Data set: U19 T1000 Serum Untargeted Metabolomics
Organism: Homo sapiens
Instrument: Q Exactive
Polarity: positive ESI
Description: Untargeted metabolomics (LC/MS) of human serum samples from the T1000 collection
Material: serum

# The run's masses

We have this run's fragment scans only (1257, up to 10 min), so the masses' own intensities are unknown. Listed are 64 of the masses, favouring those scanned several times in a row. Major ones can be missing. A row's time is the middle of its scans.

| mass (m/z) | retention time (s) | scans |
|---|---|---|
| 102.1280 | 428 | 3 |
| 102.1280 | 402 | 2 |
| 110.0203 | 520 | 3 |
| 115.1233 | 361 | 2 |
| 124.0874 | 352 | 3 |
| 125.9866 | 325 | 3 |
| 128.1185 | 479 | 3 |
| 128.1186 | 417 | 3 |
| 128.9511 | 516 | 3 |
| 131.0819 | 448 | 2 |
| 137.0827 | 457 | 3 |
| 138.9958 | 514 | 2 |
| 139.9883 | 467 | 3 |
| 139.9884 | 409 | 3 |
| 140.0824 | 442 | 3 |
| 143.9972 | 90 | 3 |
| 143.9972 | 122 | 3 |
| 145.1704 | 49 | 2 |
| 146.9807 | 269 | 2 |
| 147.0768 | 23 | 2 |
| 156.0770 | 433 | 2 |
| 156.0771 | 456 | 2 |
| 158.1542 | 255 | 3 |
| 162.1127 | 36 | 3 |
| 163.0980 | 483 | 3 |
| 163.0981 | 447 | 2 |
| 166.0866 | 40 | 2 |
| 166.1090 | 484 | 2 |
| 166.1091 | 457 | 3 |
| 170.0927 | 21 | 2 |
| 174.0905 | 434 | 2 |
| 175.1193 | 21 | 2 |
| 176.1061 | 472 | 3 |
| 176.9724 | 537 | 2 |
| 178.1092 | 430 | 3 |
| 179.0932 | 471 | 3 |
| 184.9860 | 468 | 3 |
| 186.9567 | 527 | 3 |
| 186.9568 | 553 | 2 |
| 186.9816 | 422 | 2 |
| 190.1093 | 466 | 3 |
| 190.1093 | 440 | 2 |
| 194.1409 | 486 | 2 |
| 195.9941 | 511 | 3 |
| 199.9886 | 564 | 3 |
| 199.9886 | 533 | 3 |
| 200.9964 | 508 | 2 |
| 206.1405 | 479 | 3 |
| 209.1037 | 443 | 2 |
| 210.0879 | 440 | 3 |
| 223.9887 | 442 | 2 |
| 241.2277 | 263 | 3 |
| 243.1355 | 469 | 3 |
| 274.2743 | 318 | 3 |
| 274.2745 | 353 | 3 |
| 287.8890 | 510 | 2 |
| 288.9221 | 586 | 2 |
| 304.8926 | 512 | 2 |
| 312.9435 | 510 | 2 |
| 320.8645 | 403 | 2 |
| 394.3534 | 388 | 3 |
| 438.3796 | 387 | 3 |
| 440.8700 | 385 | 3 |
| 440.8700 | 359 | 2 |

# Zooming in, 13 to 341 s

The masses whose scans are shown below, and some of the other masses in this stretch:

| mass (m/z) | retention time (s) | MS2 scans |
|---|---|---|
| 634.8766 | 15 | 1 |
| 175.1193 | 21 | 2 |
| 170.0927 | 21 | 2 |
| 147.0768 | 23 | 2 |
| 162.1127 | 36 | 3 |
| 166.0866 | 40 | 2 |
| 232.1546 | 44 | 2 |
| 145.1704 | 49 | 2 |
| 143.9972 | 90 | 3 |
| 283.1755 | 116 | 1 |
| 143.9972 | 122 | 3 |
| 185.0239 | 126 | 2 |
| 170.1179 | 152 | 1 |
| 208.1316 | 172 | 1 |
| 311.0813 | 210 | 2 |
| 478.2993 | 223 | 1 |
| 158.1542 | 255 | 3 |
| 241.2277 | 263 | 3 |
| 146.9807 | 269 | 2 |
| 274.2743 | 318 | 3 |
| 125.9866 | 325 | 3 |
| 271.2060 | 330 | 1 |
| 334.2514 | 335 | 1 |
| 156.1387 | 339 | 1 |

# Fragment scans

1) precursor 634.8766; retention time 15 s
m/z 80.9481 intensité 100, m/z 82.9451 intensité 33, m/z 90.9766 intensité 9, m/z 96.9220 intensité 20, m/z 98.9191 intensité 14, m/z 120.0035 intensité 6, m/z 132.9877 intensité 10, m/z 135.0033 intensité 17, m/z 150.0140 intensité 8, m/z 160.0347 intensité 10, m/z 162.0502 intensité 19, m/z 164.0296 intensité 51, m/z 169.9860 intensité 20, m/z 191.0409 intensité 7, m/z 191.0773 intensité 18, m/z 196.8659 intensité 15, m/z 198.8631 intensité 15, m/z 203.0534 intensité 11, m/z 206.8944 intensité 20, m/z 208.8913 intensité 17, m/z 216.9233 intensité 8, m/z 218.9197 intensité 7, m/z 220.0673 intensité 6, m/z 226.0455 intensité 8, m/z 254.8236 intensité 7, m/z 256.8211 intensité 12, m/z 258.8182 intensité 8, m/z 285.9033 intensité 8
Reads as salt cluster ion. Confidence 0.80.

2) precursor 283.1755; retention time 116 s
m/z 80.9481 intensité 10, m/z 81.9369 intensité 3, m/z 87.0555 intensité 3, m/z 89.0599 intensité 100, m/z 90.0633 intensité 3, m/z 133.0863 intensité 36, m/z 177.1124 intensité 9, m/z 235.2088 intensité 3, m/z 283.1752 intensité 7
Fragment formulas: 133.0863 C6H13O3+, 89.0599 C4H9O2+. [M+H]+ of C12H26O7, probably Hexaethylene glycol, OCCOCCOCCOCCOCCOCCO. Confidence 0.81. Class: Organooxygen compounds.
Ranked candidates for C12H26O7 [M+H]+: Hexaethylene glycol, OCCOCCOCCOCCOCCOCCO, p=0.81; other, p=0.19

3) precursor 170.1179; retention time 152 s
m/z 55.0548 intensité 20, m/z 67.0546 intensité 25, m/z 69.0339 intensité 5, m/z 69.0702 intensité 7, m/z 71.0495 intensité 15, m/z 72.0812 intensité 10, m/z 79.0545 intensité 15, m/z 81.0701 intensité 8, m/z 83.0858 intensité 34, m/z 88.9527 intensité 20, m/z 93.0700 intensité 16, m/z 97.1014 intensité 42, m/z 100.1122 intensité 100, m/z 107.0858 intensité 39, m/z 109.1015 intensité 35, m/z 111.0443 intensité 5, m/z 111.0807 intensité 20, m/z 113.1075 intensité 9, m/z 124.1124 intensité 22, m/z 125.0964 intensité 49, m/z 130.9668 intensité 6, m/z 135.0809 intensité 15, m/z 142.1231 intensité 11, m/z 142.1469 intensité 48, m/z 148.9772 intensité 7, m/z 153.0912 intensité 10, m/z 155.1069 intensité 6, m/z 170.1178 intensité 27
Losses from the precursor: H2O + NH3 to 135.0809, CH3NO to 125.0964, CH2O2 to 124.1124, C3H9NO2 to 79.0545. Peaks explained: 125.0964 C8H13O+, 100.1122 C6H14N+. Likely formula C9H15NO2 ([M+H]+, ion C9H16NO2+). Confidence 0.80.

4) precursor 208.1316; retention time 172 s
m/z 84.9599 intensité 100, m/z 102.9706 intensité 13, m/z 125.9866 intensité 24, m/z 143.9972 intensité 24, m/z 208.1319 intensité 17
The ion is C10H19NNaO2+. This ion alone may not settle the call. Much of the strong signal is not assigned to this ion.

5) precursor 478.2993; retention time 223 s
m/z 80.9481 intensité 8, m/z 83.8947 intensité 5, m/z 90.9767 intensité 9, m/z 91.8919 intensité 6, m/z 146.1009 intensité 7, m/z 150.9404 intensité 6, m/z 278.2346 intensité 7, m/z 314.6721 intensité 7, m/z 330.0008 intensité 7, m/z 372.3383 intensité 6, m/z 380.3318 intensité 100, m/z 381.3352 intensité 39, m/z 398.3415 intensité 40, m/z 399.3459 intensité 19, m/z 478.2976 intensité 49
Losses from the precursor: SO3 to 398.3415. Fragments: 398.3415 C27H44NO+, 380.3318 C27H42N+, 146.1009 C7H16NS+. Ion formula probably C27H44NO4S+. Confidence 0.63. Class: Steroids and steroid derivatives.

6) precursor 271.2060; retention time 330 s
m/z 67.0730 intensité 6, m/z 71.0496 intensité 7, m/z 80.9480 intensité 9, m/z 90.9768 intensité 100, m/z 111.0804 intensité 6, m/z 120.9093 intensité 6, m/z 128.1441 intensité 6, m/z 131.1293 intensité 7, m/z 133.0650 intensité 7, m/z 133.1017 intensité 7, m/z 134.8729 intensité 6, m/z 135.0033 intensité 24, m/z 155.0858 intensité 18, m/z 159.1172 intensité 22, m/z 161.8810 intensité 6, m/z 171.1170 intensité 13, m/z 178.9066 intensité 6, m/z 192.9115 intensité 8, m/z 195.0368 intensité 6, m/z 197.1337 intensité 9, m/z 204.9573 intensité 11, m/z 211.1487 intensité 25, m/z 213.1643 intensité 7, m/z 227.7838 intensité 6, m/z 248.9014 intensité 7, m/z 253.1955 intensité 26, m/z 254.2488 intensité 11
Losses from the precursor: H2O to 253.1955. Assigned product ions: 253.1955 C19H25+, 211.1487 C16H19+, 159.1172 C12H15+. The ion is C19H27O+. Much of the strong signal is not assigned to this ion.

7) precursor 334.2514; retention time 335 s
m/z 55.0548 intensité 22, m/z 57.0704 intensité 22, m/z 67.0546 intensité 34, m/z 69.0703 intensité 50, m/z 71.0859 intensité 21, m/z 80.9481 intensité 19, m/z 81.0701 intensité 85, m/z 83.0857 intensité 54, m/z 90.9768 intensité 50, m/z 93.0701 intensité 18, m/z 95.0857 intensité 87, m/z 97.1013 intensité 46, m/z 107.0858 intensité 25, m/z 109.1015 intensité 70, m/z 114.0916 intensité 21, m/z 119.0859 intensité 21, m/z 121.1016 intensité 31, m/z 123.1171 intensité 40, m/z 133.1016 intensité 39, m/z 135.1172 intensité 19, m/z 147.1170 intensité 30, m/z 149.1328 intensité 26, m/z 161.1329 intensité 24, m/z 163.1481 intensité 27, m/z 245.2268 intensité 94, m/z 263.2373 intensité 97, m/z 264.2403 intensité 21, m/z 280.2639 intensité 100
Fragments with one fitting formula: 109.1015 C8H13+, 95.0857 C7H11+, 83.0857 C6H11+, 81.0701 C6H9+, 69.0703 C5H9+.

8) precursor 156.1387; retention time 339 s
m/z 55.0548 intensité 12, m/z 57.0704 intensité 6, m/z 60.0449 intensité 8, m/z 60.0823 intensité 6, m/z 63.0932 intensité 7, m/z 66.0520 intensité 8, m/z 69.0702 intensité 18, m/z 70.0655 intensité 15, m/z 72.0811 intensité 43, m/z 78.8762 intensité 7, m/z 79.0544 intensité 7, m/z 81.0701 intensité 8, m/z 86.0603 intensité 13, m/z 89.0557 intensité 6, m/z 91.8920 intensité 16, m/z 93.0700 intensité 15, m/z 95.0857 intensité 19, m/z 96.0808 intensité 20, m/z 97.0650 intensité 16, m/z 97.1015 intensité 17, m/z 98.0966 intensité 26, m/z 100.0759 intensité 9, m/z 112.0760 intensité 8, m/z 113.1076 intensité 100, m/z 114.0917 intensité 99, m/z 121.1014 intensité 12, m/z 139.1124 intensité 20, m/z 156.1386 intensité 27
Losses from the precursor: NH3 to 139.1124, H2O + NH3 to 121.1014, C3H6 to 114.0917, C3H9N to 97.0650. Fragments: 139.1124 C9H15O+, 114.0917 C6H12NO+, 98.0966 C6H12N+, 72.0811 C4H10N+. Likely formula C9H17NO ([M+H]+, ion C9H18NO+). Confidence 0.76.

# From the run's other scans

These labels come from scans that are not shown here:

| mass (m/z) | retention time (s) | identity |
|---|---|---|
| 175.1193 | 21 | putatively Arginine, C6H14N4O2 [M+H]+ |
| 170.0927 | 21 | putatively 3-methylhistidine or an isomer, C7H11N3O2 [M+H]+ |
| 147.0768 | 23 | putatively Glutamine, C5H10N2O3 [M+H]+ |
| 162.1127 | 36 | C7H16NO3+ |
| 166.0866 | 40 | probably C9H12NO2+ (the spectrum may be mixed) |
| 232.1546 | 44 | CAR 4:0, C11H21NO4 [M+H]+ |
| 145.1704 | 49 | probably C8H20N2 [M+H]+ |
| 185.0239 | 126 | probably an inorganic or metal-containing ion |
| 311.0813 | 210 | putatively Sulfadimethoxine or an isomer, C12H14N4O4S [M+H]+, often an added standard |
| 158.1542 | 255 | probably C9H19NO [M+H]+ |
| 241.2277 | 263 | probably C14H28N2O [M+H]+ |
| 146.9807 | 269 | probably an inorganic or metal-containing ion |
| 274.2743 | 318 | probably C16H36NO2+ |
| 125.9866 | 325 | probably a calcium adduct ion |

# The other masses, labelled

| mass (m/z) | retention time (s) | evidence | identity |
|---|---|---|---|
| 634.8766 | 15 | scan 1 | probably a salt cluster ion |
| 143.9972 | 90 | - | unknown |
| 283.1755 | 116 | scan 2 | likely Hexaethylene glycol, C12H26O7 [M+H]+, usually a lab contaminant |
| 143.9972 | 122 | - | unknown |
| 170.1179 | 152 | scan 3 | probably C9H15NO2 [M+H]+ |
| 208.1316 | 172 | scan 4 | probably C10H19NNaO2+ (the spectrum may be mixed) |
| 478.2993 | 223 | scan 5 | tentatively C27H44NO4S+ |
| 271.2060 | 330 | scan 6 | probably C19H27O+ (the spectrum may be mixed) |
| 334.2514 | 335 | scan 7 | unknown |
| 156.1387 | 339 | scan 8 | probably C9H17NO [M+H]+ |